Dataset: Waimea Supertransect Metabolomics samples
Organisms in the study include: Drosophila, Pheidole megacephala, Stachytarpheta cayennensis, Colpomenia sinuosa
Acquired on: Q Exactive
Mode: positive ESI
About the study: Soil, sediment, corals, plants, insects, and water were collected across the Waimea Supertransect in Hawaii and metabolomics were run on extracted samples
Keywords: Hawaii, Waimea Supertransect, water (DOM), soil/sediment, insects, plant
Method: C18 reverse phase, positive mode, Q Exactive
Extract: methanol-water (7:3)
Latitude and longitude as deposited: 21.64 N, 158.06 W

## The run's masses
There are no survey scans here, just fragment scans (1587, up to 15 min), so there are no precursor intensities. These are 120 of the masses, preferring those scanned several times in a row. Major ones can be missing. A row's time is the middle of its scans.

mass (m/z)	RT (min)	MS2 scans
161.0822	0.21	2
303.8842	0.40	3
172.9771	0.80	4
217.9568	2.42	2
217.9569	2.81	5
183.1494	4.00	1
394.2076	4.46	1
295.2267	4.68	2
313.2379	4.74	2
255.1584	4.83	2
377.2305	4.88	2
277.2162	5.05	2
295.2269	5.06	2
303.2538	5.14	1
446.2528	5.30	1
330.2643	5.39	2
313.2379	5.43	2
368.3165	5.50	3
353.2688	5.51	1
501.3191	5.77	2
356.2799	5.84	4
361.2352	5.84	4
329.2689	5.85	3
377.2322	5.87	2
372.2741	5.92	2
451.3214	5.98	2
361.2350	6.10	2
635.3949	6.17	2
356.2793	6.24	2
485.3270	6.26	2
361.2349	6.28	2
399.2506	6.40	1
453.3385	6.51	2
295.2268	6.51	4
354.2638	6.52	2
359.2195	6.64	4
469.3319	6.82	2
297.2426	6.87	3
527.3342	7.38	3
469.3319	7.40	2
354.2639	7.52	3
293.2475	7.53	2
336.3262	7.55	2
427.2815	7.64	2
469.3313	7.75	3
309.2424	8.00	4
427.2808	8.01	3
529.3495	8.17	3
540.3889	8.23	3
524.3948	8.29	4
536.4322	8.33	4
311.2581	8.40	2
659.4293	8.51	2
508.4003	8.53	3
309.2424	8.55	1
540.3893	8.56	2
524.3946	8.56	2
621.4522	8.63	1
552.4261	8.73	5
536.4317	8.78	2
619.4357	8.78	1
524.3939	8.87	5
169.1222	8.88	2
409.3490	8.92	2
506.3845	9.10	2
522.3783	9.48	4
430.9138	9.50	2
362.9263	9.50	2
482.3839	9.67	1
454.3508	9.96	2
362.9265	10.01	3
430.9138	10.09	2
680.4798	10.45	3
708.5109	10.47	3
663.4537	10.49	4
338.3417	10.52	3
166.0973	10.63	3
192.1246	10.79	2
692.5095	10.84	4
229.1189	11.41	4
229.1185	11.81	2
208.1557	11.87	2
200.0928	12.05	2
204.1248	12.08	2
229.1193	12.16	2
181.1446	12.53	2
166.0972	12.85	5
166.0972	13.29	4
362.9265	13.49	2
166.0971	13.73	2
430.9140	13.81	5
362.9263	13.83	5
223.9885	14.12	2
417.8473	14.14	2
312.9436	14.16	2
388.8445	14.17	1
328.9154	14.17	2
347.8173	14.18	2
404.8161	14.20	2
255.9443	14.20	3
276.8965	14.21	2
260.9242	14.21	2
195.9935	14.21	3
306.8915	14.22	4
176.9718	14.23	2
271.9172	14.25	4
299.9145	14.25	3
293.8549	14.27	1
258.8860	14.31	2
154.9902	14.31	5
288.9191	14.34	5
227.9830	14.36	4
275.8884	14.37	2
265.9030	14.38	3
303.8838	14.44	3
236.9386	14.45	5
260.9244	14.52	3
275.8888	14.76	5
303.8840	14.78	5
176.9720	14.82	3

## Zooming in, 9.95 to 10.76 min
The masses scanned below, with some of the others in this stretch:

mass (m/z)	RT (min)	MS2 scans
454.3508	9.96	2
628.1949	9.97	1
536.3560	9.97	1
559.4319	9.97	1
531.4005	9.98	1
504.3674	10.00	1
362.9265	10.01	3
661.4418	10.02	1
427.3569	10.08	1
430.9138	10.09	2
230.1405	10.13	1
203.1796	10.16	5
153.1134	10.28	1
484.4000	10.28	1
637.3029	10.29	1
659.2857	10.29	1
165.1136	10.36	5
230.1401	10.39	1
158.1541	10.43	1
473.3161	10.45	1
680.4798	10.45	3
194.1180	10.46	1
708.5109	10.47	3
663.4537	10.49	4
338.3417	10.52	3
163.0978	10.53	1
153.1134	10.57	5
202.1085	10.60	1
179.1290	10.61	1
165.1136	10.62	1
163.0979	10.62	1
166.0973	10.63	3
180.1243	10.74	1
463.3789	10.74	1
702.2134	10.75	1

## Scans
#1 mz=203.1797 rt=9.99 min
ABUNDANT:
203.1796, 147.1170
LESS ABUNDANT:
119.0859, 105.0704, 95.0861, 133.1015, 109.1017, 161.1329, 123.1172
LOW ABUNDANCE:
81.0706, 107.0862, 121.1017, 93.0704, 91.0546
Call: Composition C15H23+; not identified further. Confidence 1.00.
Peak formulas, by exact mass: m/z 81.0706 C6H9+ (C9H14 lost); m/z 91.0546 C7H7+ (C8H16 lost); m/z 93.0704 C7H9+ (C8H14 lost); m/z 95.0861 C7H11+ (C8H12 lost); m/z 105.0704 C8H9+ (C7H14 lost); m/z 107.0862 C8H11+ (C7H12 lost); m/z 109.1017 C8H13+ (C7H10 lost); m/z 119.0859 C9H11+ (C6H12 lost); m/z 121.1017 C9H13+ (C6H10 lost); m/z 123.1172 C9H15+ (C6H8 lost); m/z 133.1015 C10H13+ (C5H10 lost); m/z 147.1170 C11H15+ (C4H8 lost); m/z 161.1329 C12H17+ (C3H6 lost); m/z 203.1796 precursor

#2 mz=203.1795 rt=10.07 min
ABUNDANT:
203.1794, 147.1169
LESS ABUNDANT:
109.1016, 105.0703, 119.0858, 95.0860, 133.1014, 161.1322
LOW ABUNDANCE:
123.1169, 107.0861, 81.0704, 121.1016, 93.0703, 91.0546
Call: Composition C15H23+; not identified further. Confidence 1.00.
Peak formulas, by exact mass: m/z 81.0704 C6H9+ (C9H14 lost); m/z 91.0546 C7H7+ (C8H16 lost); m/z 93.0703 C7H9+ (C8H14 lost); m/z 95.0860 C7H11+ (C8H12 lost); m/z 105.0703 C8H9+ (C7H14 lost); m/z 107.0861 C8H11+ (C7H12 lost); m/z 109.1016 C8H13+ (C7H10 lost); m/z 119.0858 C9H11+ (C6H12 lost); m/z 121.1016 C9H13+ (C6H10 lost); m/z 123.1169 C9H15+ (C6H8 lost); m/z 133.1014 C10H13+ (C5H10 lost); m/z 147.1169 C11H15+ (C4H8 lost); m/z 161.1322 C12H17+ (C3H6 lost); m/z 203.1794 precursor

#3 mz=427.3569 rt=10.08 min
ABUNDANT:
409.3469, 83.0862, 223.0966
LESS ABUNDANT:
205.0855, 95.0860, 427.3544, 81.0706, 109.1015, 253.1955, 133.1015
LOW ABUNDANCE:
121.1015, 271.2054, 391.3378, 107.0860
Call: Composition C29H47O2+; not identified further. Confidence 0.98.
Peak formulas, by exact mass: m/z 81.0706 C6H9+; m/z 83.0862 C6H11+; m/z 95.0860 C7H11+; m/z 107.0860 C8H11+; m/z 109.1015 C8H13+; m/z 121.1015 C9H13+; m/z 133.1015 C10H13+; m/z 253.1955 C19H25+ (C10H22O2 lost); m/z 271.2054 C19H27O+ (C10H20O lost); m/z 391.3378 C29H43+ (2 H2O lost); m/z 409.3469 C29H45O+ (H2O lost); m/z 427.3544 precursor

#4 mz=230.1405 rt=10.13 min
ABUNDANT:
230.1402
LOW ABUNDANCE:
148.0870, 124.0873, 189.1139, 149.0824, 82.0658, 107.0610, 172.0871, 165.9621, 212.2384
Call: Composition C12H16N5+; not identified further. Confidence 1.00. Likely class: Diazines.
Peak formulas, by exact mass: m/z 82.0658 C5H8N+ (C7H8N4 lost); m/z 107.0610 C6H7N2+ (C6H9N3 lost); m/z 124.0873 C6H10N3+ (C6H6N2 lost); m/z 148.0870 C8H10N3+ (C4H6N2 lost); m/z 149.0824 C7H9N4+ (C5H7N lost); m/z 172.0871 C10H10N3+ (C2H6N2 lost); m/z 189.1139 C10H13N4+ (C2H3N lost); m/z 230.1402 precursor

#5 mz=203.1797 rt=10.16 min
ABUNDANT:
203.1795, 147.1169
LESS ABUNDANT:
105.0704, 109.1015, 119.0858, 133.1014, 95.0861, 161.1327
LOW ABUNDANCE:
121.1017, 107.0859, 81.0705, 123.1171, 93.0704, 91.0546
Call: Composition C15H23+; not identified further. Confidence 1.00.
Peak formulas, by exact mass: m/z 81.0705 C6H9+ (C9H14 lost); m/z 91.0546 C7H7+ (C8H16 lost); m/z 93.0704 C7H9+ (C8H14 lost); m/z 95.0861 C7H11+ (C8H12 lost); m/z 105.0704 C8H9+ (C7H14 lost); m/z 107.0859 C8H11+ (C7H12 lost); m/z 109.1015 C8H13+ (C7H10 lost); m/z 119.0858 C9H11+ (C6H12 lost); m/z 121.1017 C9H13+ (C6H10 lost); m/z 123.1171 C9H15+ (C6H8 lost); m/z 133.1014 C10H13+ (C5H10 lost); m/z 147.1169 C11H15+ (C4H8 lost); m/z 161.1327 C12H17+ (C3H6 lost); m/z 203.1795 precursor

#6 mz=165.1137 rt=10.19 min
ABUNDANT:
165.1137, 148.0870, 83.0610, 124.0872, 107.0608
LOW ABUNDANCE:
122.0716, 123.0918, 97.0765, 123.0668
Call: Composition C8H13N4+; not identified further. Confidence 1.00.
Peak formulas, by exact mass: m/z 83.0610 C4H7N2+ (C4H6N2 lost); m/z 97.0765 C5H9N2+ (C3H4N2 lost); m/z 107.0608 C6H7N2+ (C2H6N2 lost); m/z 122.0716 C6H8N3+ (C2H5N lost); m/z 123.0918 C7H11N2+ (CH2N2 lost); m/z 124.0872 C6H10N3+ (C2H3N lost); m/z 148.0870 C8H10N3+ (NH3 lost); m/z 165.1137 precursor

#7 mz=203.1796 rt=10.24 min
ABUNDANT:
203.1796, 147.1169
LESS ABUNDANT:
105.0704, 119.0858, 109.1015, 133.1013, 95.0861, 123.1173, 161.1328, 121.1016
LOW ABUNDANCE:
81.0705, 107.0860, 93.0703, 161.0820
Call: Composition C15H23+; not identified further. Confidence 1.00.
Peak formulas, by exact mass: m/z 81.0705 C6H9+ (C9H14 lost); m/z 93.0703 C7H9+ (C8H14 lost); m/z 95.0861 C7H11+ (C8H12 lost); m/z 105.0704 C8H9+ (C7H14 lost); m/z 107.0860 C8H11+ (C7H12 lost); m/z 109.1015 C8H13+ (C7H10 lost); m/z 119.0858 C9H11+ (C6H12 lost); m/z 121.1016 C9H13+ (C6H10 lost); m/z 123.1173 C9H15+ (C6H8 lost); m/z 133.1013 C10H13+ (C5H10 lost); m/z 147.1169 C11H15+ (C4H8 lost); m/z 161.1328 C12H17+ (C3H6 lost); m/z 203.1796 precursor

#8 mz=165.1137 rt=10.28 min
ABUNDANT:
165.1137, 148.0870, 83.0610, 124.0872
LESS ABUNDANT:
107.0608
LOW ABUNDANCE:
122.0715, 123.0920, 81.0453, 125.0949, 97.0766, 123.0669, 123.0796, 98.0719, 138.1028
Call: Composition C8H13N4+; not identified further. Confidence 1.00.
Peak formulas, by exact mass: m/z 81.0453 C4H5N2+ (C4H8N2 lost); m/z 83.0610 C4H7N2+ (C4H6N2 lost); m/z 97.0766 C5H9N2+ (C3H4N2 lost); m/z 98.0719 C4H8N3+ (C4H5N lost); m/z 107.0608 C6H7N2+ (C2H6N2 lost); m/z 122.0715 C6H8N3+ (C2H5N lost); m/z 123.0669 C5H7N4+ (C3H6 lost); m/z 123.0920 C7H11N2+ (CH2N2 lost); m/z 124.0872 C6H10N3+ (C2H3N lost); m/z 148.0870 C8H10N3+ (NH3 lost); m/z 165.1137 precursor

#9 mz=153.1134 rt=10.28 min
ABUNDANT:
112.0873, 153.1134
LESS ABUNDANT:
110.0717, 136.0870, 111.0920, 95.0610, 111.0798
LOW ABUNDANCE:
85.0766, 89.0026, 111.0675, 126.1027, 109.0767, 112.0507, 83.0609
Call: Composition C7H13N4+; not identified further. Confidence 1.00.
Peak formulas, by exact mass: m/z 83.0609 C4H7N2+ (C3H6N2 lost); m/z 85.0766 C4H9N2+ (C3H4N2 lost); m/z 95.0610 C5H7N2+ (C2H6N2 lost); m/z 109.0767 C6H9N2+ (CH4N2 lost); m/z 110.0717 C5H8N3+ (C2H5N lost); m/z 111.0675 C4H7N4+ (C3H6 lost); m/z 111.0920 C6H11N2+ (CH2N2 lost); m/z 112.0873 C5H10N3+ (C2H3N lost); m/z 126.1027 C6H12N3+ (HCN lost); m/z 136.0870 C7H10N3+ (NH3 lost); m/z 153.1134 precursor

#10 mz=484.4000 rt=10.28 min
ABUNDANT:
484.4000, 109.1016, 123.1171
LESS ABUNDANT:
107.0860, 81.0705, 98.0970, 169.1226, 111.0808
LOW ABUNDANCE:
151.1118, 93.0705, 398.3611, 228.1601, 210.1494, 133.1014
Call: Likely formula C28H53NO5 ([M+H]+, ion C28H54NO5+). Confidence 0.73. Likely class: Fatty Acyls.
Peak formulas, by exact mass: m/z 81.0705 C6H9+; m/z 93.0705 C7H9+; m/z 98.0970 C6H12N+; m/z 107.0860 C8H11+; m/z 109.1016 C8H13+; m/z 111.0808 C7H11O+; m/z 123.1171 C9H15+; m/z 133.1014 C10H13+; m/z 151.1118 C10H15O+; m/z 169.1226 C10H17O2+; m/z 210.1494 C12H20NO2+; m/z 228.1601 C12H22NO3+; m/z 484.4000 precursor

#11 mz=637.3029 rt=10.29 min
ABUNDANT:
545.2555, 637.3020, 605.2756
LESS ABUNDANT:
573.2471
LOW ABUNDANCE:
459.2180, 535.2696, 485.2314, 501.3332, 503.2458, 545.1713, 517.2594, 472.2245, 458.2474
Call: Likely formula C37H40N4O6 ([M+H]+, ion C37H41N4O6+). Confidence 0.99. Likely class: Tetrapyrroles and derivatives.
Peak formulas, by exact mass: m/z 535.2696 C33H35N4O3+ (C4H6O3 lost); m/z 545.2555 C34H33N4O3+ (C3H8O3 lost); m/z 605.2756 C36H37N4O5+ (CH4O lost); m/z 637.3020 precursor
Structure candidates for C37H40N4O6 [M+H]+, most likely first: C=Cc1c(C)c2cc3nc(c(CC(=O)OC)c4nc(cc5[nH]c(cc1[nH]2)c(C)c5CC)C(C)=C4C(=O)OC)C(=CCC(=O)OC)C3C: 26%; C=Cc1c(C)c2cc3nc(c(CCC(=O)OC)c4nc(cc5[nH]c(cc1[nH]2)c(C)c5CC)C(C)=C4C(=O)OC)C(CCC(=O)O)=C3C: 3%; none of these: 71%

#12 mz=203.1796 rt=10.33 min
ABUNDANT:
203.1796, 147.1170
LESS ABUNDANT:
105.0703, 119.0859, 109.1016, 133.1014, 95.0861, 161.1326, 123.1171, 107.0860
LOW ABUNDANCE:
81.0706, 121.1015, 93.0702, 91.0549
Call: Composition C15H23+; not identified further. Confidence 1.00.
Peak formulas, by exact mass: m/z 81.0706 C6H9+ (C9H14 lost); m/z 91.0549 C7H7+ (C8H16 lost); m/z 93.0702 C7H9+ (C8H14 lost); m/z 95.0861 C7H11+ (C8H12 lost); m/z 105.0703 C8H9+ (C7H14 lost); m/z 107.0860 C8H11+ (C7H12 lost); m/z 109.1016 C8H13+ (C7H10 lost); m/z 119.0859 C9H11+ (C6H12 lost); m/z 121.1015 C9H13+ (C6H10 lost); m/z 123.1171 C9H15+ (C6H8 lost); m/z 133.1014 C10H13+ (C5H10 lost); m/z 147.1170 C11H15+ (C4H8 lost); m/z 161.1326 C12H17+ (C3H6 lost); m/z 203.1796 precursor

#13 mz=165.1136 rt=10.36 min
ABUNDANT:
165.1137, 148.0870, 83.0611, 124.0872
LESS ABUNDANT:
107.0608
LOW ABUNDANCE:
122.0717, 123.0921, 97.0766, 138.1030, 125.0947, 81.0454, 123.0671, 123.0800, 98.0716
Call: Composition C8H13N4+; not identified further. Confidence 1.00.
Peak formulas, by exact mass: m/z 81.0454 C4H5N2+ (C4H8N2 lost); m/z 83.0611 C4H7N2+ (C4H6N2 lost); m/z 97.0766 C5H9N2+ (C3H4N2 lost); m/z 98.0716 C4H8N3+ (C4H5N lost); m/z 107.0608 C6H7N2+ (C2H6N2 lost); m/z 122.0717 C6H8N3+ (C2H5N lost); m/z 123.0671 C5H7N4+ (C3H6 lost); m/z 123.0921 C7H11N2+ (CH2N2 lost); m/z 124.0872 C6H10N3+ (C2H3N lost); m/z 138.1030 C7H12N3+ (HCN lost); m/z 148.0870 C8H10N3+ (NH3 lost); m/z 165.1137 precursor

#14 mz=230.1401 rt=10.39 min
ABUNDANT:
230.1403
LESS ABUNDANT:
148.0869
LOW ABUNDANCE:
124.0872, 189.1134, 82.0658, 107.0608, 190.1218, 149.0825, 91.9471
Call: Composition C12H16N5+; not identified further. Confidence 1.00. Likely class: Diazines.
Peak formulas, by exact mass: m/z 82.0658 C5H8N+ (C7H8N4 lost); m/z 107.0608 C6H7N2+ (C6H9N3 lost); m/z 124.0872 C6H10N3+ (C6H6N2 lost); m/z 148.0869 C8H10N3+ (C4H6N2 lost); m/z 149.0825 C7H9N4+ (C5H7N lost); m/z 189.1134 C10H13N4+ (C2H3N lost); m/z 230.1403 precursor

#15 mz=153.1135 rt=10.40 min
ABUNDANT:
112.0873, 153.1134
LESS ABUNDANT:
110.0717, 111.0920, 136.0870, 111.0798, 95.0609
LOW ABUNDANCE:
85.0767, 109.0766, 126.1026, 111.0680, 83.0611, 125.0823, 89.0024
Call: Composition C7H13N4+; not identified further. Confidence 1.00.
Peak formulas, by exact mass: m/z 83.0611 C4H7N2+ (C3H6N2 lost); m/z 85.0767 C4H9N2+ (C3H4N2 lost); m/z 95.0609 C5H7N2+ (C2H6N2 lost); m/z 109.0766 C6H9N2+ (CH4N2 lost); m/z 110.0717 C5H8N3+ (C2H5N lost); m/z 111.0920 C6H11N2+ (CH2N2 lost); m/z 112.0873 C5H10N3+ (C2H3N lost); m/z 126.1026 C6H12N3+ (HCN lost); m/z 136.0870 C7H10N3+ (NH3 lost); m/z 153.1134 precursor

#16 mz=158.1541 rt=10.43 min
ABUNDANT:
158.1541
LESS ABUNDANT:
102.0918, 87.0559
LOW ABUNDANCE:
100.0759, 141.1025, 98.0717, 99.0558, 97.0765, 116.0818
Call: Likely formula C9H19NO ([M+H]+, ion C9H20NO+). Confidence 0.96.
Peak formulas, by exact mass: m/z 100.0759 C5H10NO+ (C4H10 lost); m/z 102.0918 C5H12NO+ (C4H8 lost); m/z 158.1541 precursor

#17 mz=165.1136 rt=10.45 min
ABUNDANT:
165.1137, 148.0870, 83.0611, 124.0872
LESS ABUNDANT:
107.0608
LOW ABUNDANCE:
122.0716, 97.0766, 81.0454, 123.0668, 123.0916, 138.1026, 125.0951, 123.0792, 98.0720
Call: Composition C8H13N4+; not identified further. Confidence 1.00.
Peak formulas, by exact mass: m/z 81.0454 C4H5N2+ (C4H8N2 lost); m/z 83.0611 C4H7N2+ (C4H6N2 lost); m/z 97.0766 C5H9N2+ (C3H4N2 lost); m/z 98.0720 C4H8N3+ (C4H5N lost); m/z 107.0608 C6H7N2+ (C2H6N2 lost); m/z 122.0716 C6H8N3+ (C2H5N lost); m/z 123.0668 C5H7N4+ (C3H6 lost); m/z 123.0916 C7H11N2+ (CH2N2 lost); m/z 124.0872 C6H10N3+ (C2H3N lost); m/z 138.1026 C7H12N3+ (HCN lost); m/z 148.0870 C8H10N3+ (NH3 lost); m/z 165.1137 precursor

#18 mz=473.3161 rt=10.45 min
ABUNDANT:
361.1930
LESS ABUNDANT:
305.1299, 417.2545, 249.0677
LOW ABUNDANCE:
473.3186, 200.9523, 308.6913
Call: Likely formula C29H45O3P ([M+H]+, ion C29H46O3P+). Confidence 0.92.
Peak formulas, by exact mass: m/z 249.0677 C13H14O3P+; m/z 305.1299 C17H22O3P+ (C12H24 lost); m/z 361.1930 C21H30O3P+ (C8H16 lost); m/z 417.2545 C25H38O3P+ (C4H8 lost); m/z 473.3186 precursor
Structure candidates for C29H45O3P [M+H]+, most likely first: CC(C)(C)c1ccc(OP(C)(=O)Oc2ccc(C(C)(C)C)cc2C(C)(C)C)c(C(C)(C)C)c1: 25%; bis(2,4-ditert-butylphenyl) methyl phosphite, COP(Oc1ccc(C(C)(C)C)cc1C(C)(C)C)Oc1ccc(C(C)(C)C)cc1C(C)(C)C: 14%; Cc1cc(C(C)(C)C)c(OP(O)Oc2ccc(C(C)(C)C)cc2C(C)(C)C)c(C(C)(C)C)c1: 11%; none of these: 50%

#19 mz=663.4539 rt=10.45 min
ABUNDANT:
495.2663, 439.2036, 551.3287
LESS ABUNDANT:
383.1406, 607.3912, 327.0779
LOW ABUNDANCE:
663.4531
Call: [M+H]+ of Tris(2,4-di-tert-butylphenyl)phosphate (C42H63O4P); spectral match. CC(C)(C)c1ccc(OP(=O)(Oc2ccc(C(C)(C)C)cc2C(C)(C)C)Oc2ccc(C(C)(C)C)cc2C(C)(C)C)c(C(C)(C)C)c1.
Peak formulas, by exact mass: m/z 383.1406 C22H24O4P+; m/z 439.2036 C26H32O4P+; m/z 495.2663 C30H40O4P+ (C12H24 lost); m/z 551.3287 C34H48O4P+ (C8H16 lost); m/z 607.3912 C38H56O4P+ (C4H8 lost); m/z 663.4531 precursor

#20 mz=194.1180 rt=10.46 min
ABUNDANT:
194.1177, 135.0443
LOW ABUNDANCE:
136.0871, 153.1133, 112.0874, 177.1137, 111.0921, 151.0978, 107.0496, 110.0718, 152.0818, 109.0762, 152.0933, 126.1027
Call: Composition C11H16NO2+; not identified further. Confidence 0.90.
Peak formulas, by exact mass: m/z 107.0496 C7H7O+ (C4H9NO lost); m/z 135.0443 C8H7O2+ (C3H9N lost); m/z 194.1177 precursor

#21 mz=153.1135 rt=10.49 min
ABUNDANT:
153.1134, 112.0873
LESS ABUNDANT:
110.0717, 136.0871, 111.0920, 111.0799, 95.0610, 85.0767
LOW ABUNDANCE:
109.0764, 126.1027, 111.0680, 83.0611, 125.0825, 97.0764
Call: Composition C7H13N4+; not identified further. Confidence 1.00.
Peak formulas, by exact mass: m/z 83.0611 C4H7N2+ (C3H6N2 lost); m/z 85.0767 C4H9N2+ (C3H4N2 lost); m/z 95.0610 C5H7N2+ (C2H6N2 lost); m/z 109.0764 C6H9N2+ (CH4N2 lost); m/z 110.0717 C5H8N3+ (C2H5N lost); m/z 111.0920 C6H11N2+ (CH2N2 lost); m/z 112.0873 C5H10N3+ (C2H3N lost); m/z 125.0825 C5H9N4+ (C2H4 lost); m/z 126.1027 C6H12N3+ (HCN lost); m/z 136.0871 C7H10N3+ (NH3 lost); m/z 153.1134 precursor

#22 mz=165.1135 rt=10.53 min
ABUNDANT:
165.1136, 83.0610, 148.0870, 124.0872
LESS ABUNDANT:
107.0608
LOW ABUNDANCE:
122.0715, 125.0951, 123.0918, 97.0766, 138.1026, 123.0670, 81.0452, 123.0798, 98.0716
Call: Composition C8H13N4+; not identified further. Confidence 1.00.
Peak formulas, by exact mass: m/z 81.0452 C4H5N2+ (C4H8N2 lost); m/z 83.0610 C4H7N2+ (C4H6N2 lost); m/z 97.0766 C5H9N2+ (C3H4N2 lost); m/z 98.0716 C4H8N3+ (C4H5N lost); m/z 107.0608 C6H7N2+ (C2H6N2 lost); m/z 122.0715 C6H8N3+ (C2H5N lost); m/z 123.0670 C5H7N4+ (C3H6 lost); m/z 123.0918 C7H11N2+ (CH2N2 lost); m/z 124.0872 C6H10N3+ (C2H3N lost); m/z 138.1026 C7H12N3+ (HCN lost); m/z 148.0870 C8H10N3+ (NH3 lost); m/z 165.1136 precursor

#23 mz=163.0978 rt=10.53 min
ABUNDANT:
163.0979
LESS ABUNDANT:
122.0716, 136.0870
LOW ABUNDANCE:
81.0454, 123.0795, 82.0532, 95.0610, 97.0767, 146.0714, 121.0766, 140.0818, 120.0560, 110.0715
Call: Composition C8H11N4+; not identified further. Confidence 1.00.
Peak formulas, by exact mass: m/z 81.0454 C4H5N2+ (C4H6N2 lost); m/z 95.0610 C5H7N2+ (C3H4N2 lost); m/z 97.0767 C5H9N2+ (C3H2N2 lost); m/z 110.0715 C5H8N3+ (C3H3N lost); m/z 120.0560 C6H6N3+ (C2H5N lost); m/z 121.0766 C7H9N2+ (CH2N2 lost); m/z 122.0716 C6H8N3+ (C2H3N lost); m/z 123.0795 C6H9N3+•; m/z 136.0870 C7H10N3+ (HCN lost); m/z 146.0714 C8H8N3+ (NH3 lost); m/z 163.0979 precursor

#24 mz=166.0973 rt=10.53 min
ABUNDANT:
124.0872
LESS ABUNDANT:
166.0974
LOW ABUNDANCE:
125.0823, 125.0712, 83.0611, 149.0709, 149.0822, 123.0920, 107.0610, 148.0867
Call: Likely formula C8H11N3O ([M+H]+, ion C8H12N3O+). Confidence 0.88.
Peak formulas, by exact mass: m/z 83.0611 C4H7N2+ (C4H5NO lost); m/z 124.0872 C6H10N3+ (C2H2O lost); m/z 125.0712 C6H9N2O+ (C2H3N lost); m/z 166.0974 precursor
Structure candidates for C8H11N3O [M+H]+, most likely first: N-(2,5-dimethylpyrimidin-4-yl)acetamide, CC(=O)Nc1nc(C)ncc1C (in silico): 9%; CC(=O)Nc1cnc(C)nc1C (in silico): 4%; CC(=O)Nc1nc(C)cnc1C (in silico): 4%; none of these: 83%

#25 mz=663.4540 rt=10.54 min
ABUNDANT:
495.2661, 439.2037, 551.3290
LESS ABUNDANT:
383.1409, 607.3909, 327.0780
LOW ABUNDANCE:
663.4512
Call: Level 2: Tris(2,4-di-tert-butylphenyl)phosphate | C42H63O4P | [M+H]+ | CC(C)(C)c1ccc(OP(=O)(Oc2ccc(C(C)(C)C)cc2C(C)(C)C)Oc2ccc(C(C)(C)C)cc2C(C)(C)C)c(C(C)(C)C)c1.
Peak formulas, by exact mass: m/z 383.1409 C22H24O4P+; m/z 439.2037 C26H32O4P+; m/z 495.2661 C30H40O4P+ (C12H24 lost); m/z 551.3290 C34H48O4P+ (C8H16 lost); m/z 607.3909 C38H56O4P+ (C4H8 lost); m/z 663.4512 precursor

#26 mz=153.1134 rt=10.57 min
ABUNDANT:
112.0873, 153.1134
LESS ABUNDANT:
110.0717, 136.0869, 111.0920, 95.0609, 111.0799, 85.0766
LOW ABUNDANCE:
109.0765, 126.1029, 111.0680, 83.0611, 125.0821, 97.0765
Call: Composition C7H13N4+; not identified further. Confidence 1.00.
Peak formulas, by exact mass: m/z 83.0611 C4H7N2+ (C3H6N2 lost); m/z 85.0766 C4H9N2+ (C3H4N2 lost); m/z 95.0609 C5H7N2+ (C2H6N2 lost); m/z 109.0765 C6H9N2+ (CH4N2 lost); m/z 110.0717 C5H8N3+ (C2H5N lost); m/z 111.0920 C6H11N2+ (CH2N2 lost); m/z 112.0873 C5H10N3+ (C2H3N lost); m/z 126.1029 C6H12N3+ (HCN lost); m/z 136.0869 C7H10N3+ (NH3 lost); m/z 153.1134 precursor

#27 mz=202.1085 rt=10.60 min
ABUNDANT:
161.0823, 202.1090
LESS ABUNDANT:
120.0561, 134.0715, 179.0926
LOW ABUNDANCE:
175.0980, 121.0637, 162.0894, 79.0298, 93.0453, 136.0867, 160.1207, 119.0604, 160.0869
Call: Composition C10H12N5+; not identified further. Confidence 0.99.
Peak formulas, by exact mass: m/z 79.0298 C4H3N2+ (C6H9N3 lost); m/z 93.0453 C5H5N2+ (C5H7N3 lost); m/z 119.0604 C7H7N2+ (C3H5N3 lost); m/z 120.0561 C6H6N3+ (C4H6N2 lost); m/z 121.0637 C6H7N3+•; m/z 134.0715 C7H8N3+ (C3H4N2 lost); m/z 136.0867 C7H10N3+ (C3H2N2 lost); m/z 160.0869 C9H10N3+ (CH2N2 lost); m/z 161.0823 C8H9N4+ (C2H3N lost); m/z 162.0894 C8H10N4+•; m/z 175.0980 C9H11N4+ (HCN lost); m/z 202.1090 precursor

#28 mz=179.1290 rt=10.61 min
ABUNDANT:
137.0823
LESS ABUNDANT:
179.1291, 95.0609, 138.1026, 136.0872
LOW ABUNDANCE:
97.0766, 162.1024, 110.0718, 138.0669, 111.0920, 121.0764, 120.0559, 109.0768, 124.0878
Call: Composition C9H15N4+; not identified further. Confidence 0.99.
Peak formulas, by exact mass: m/z 95.0609 C5H7N2+ (C4H8N2 lost); m/z 97.0766 C5H9N2+ (C4H6N2 lost); m/z 109.0768 C6H9N2+ (C3H6N2 lost); m/z 110.0718 C5H8N3+ (C4H7N lost); m/z 111.0920 C6H11N2+ (C3H4N2 lost); m/z 120.0559 C6H6N3+ (C3H9N lost); m/z 121.0764 C7H9N2+ (C2H6N2 lost); m/z 124.0878 C6H10N3+ (C3H5N lost); m/z 136.0872 C7H10N3+ (C2H5N lost); m/z 137.0823 C6H9N4+ (C3H6 lost); m/z 138.1026 C7H12N3+ (C2H3N lost); m/z 162.1024 C9H12N3+ (NH3 lost); m/z 179.1291 precursor

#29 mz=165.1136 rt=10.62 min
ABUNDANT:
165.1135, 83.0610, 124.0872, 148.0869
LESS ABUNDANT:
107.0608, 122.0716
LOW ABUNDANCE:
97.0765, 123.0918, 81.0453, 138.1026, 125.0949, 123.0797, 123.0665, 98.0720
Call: Composition C8H13N4+; not identified further. Confidence 1.00.
Peak formulas, by exact mass: m/z 81.0453 C4H5N2+ (C4H8N2 lost); m/z 83.0610 C4H7N2+ (C4H6N2 lost); m/z 97.0765 C5H9N2+ (C3H4N2 lost); m/z 98.0720 C4H8N3+ (C4H5N lost); m/z 107.0608 C6H7N2+ (C2H6N2 lost); m/z 122.0716 C6H8N3+ (C2H5N lost); m/z 123.0665 C5H7N4+ (C3H6 lost); m/z 123.0797 C6H9N3+•; m/z 123.0918 C7H11N2+ (CH2N2 lost); m/z 124.0872 C6H10N3+ (C2H3N lost); m/z 138.1026 C7H12N3+ (HCN lost); m/z 148.0869 C8H10N3+ (NH3 lost); m/z 165.1135 precursor

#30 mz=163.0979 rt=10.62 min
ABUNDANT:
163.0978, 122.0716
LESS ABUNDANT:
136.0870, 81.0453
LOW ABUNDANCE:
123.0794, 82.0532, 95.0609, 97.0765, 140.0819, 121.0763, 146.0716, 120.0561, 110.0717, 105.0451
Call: Composition C8H11N4+; not identified further. Confidence 1.00.
Peak formulas, by exact mass: m/z 81.0453 C4H5N2+ (C4H6N2 lost); m/z 95.0609 C5H7N2+ (C3H4N2 lost); m/z 97.0765 C5H9N2+ (C3H2N2 lost); m/z 110.0717 C5H8N3+ (C3H3N lost); m/z 120.0561 C6H6N3+ (C2H5N lost); m/z 121.0763 C7H9N2+ (CH2N2 lost); m/z 122.0716 C6H8N3+ (C2H3N lost); m/z 123.0794 C6H9N3+•; m/z 136.0870 C7H10N3+ (HCN lost); m/z 146.0716 C8H8N3+ (NH3 lost); m/z 163.0978 precursor

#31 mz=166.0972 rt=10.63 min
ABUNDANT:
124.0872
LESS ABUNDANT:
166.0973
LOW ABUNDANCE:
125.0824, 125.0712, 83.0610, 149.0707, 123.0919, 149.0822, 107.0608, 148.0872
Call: Likely formula C8H11N3O ([M+H]+, ion C8H12N3O+). Confidence 0.88.
Peak formulas, by exact mass: m/z 83.0610 C4H7N2+ (C4H5NO lost); m/z 123.0919 C7H11N2+ (HNCO lost); m/z 124.0872 C6H10N3+ (C2H2O lost); m/z 125.0712 C6H9N2O+ (C2H3N lost); m/z 149.0707 C8H9N2O+ (NH3 lost); m/z 166.0973 precursor
Structure candidates for C8H11N3O [M+H]+, most likely first: N-(2,5-dimethylpyrimidin-4-yl)acetamide, CC(=O)Nc1nc(C)ncc1C (in silico): 9%; CC(=O)Nc1cnc(C)nc1C (in silico): 4%; CC(=O)Nc1nc(C)cnc1C (in silico): 4%; none of these: 83%

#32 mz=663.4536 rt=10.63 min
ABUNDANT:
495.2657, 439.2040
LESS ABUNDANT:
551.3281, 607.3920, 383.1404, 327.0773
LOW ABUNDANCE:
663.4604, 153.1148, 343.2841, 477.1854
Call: Neutral formula C42H63O4P ([M+H]+); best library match Tris(2,4-di-tert-butylphenyl)phosphate, SMILES CC(C)(C)c1ccc(OP(=O)(Oc2ccc(C(C)(C)C)cc2C(C)(C)C)Oc2ccc(C(C)(C)C)cc2C(C)(C)C)c(C(C)(C)C)c1.
Peak formulas, by exact mass: m/z 383.1404 C22H24O4P+; m/z 439.2040 C26H32O4P+; m/z 495.2657 C30H40O4P+ (C12H24 lost); m/z 551.3281 C34H48O4P+ (C8H16 lost); m/z 607.3920 C38H56O4P+ (C4H8 lost); m/z 663.4604 precursor

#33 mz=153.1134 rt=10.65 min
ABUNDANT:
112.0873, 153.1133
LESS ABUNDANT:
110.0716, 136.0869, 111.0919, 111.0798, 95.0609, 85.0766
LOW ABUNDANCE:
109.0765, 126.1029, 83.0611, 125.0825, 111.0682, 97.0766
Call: Composition C7H13N4+; not identified further. Confidence 1.00.
Peak formulas, by exact mass: m/z 83.0611 C4H7N2+ (C3H6N2 lost); m/z 85.0766 C4H9N2+ (C3H4N2 lost); m/z 95.0609 C5H7N2+ (C2H6N2 lost); m/z 109.0765 C6H9N2+ (CH4N2 lost); m/z 110.0716 C5H8N3+ (C2H5N lost); m/z 111.0919 C6H11N2+ (CH2N2 lost); m/z 112.0873 C5H10N3+ (C2H3N lost); m/z 126.1029 C6H12N3+ (HCN lost); m/z 136.0869 C7H10N3+ (NH3 lost); m/z 153.1133 precursor

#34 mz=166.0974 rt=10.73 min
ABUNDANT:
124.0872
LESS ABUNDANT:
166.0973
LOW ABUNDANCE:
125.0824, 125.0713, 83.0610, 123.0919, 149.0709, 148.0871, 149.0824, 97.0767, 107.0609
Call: Likely formula C8H11N3O ([M+H]+, ion C8H12N3O+). Confidence 0.88.
Peak formulas, by exact mass: m/z 83.0610 C4H7N2+ (C4H5NO lost); m/z 123.0919 C7H11N2+ (HNCO lost); m/z 124.0872 C6H10N3+ (C2H2O lost); m/z 125.0713 C6H9N2O+ (C2H3N lost); m/z 149.0709 C8H9N2O+ (NH3 lost); m/z 166.0973 precursor
Structure candidates for C8H11N3O [M+H]+, most likely first: N-(2,5-dimethylpyrimidin-4-yl)acetamide, CC(=O)Nc1nc(C)ncc1C (in silico): 9%; CC(=O)Nc1cnc(C)nc1C (in silico): 4%; CC(=O)Nc1nc(C)cnc1C (in silico): 4%; none of these: 83%

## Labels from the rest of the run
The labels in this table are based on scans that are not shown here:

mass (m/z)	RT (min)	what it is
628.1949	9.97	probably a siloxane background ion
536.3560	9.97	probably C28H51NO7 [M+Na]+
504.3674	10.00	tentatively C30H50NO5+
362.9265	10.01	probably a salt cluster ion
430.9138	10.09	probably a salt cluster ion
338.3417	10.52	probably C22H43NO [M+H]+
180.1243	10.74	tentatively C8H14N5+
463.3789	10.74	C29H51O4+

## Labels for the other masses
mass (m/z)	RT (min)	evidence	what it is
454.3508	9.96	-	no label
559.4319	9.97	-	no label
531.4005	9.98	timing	probably [M+NH4]+ of the molecule that gives 536.3560 (C28H51NO7)
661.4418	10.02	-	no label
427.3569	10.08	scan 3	C29H47O2+
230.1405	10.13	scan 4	C12H16N5+
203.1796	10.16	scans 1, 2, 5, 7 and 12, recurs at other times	C15H23+ (perhaps background, or a peak's tail)
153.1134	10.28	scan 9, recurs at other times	C7H13N4+ (perhaps background, or a peak's tail)
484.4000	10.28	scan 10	probably C28H53NO5 [M+H]+
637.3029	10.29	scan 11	probably C37H40N4O6 [M+H]+
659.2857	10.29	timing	probably [M+Na]+ of the molecule that gives 637.3029 (C37H40N4O6)
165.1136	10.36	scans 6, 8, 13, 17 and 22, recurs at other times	C8H13N4+ (perhaps background, or a peak's tail)
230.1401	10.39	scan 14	C12H16N5+
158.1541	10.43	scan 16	probably C9H19NO [M+H]+
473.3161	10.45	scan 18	probably C29H45O3P [M+H]+
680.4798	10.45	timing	probably [M+NH4]+ of the molecule that gives 663.4537 (putatively Tris(2,4-di-tert-butylphenyl)phosphate), usually a lab contaminant
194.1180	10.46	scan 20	C11H16NO2+
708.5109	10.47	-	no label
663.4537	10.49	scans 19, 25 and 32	putatively Tris(2,4-di-tert-butylphenyl)phosphate, C42H63O4P [M+H]+, usually a lab contaminant
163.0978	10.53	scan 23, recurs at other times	C8H11N4+ (perhaps background, or a peak's tail)
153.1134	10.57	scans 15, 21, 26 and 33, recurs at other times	C7H13N4+ (perhaps background, or a peak's tail)
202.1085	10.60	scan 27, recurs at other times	C10H12N5+ (perhaps background, or a peak's tail)
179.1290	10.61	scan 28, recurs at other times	C9H15N4+ (perhaps background, or a peak's tail)
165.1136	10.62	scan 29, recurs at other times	C8H13N4+ (perhaps background, or a peak's tail)
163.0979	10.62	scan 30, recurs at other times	C8H11N4+ (perhaps background, or a peak's tail)
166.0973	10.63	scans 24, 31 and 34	probably C8H11N3O [M+H]+
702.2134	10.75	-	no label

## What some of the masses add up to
- At 9.97 min, 2 masses probably come from one molecule, C28H51NO7: 536.3560 [M+Na]+ and 531.4005 [M+NH4]+.
- At 10.29 min, 2 masses probably come from one molecule, C37H40N4O6: 637.3029 [M+H]+ and 659.2857 [M+Na]+.
- At 10.49 min, 2 masses probably come from one molecule, putatively Tris(2,4-di-tert-butylphenyl)phosphate (C42H63O4P), usually a lab contaminant: 663.4537 [M+H]+ and 680.4798 [M+NH4]+.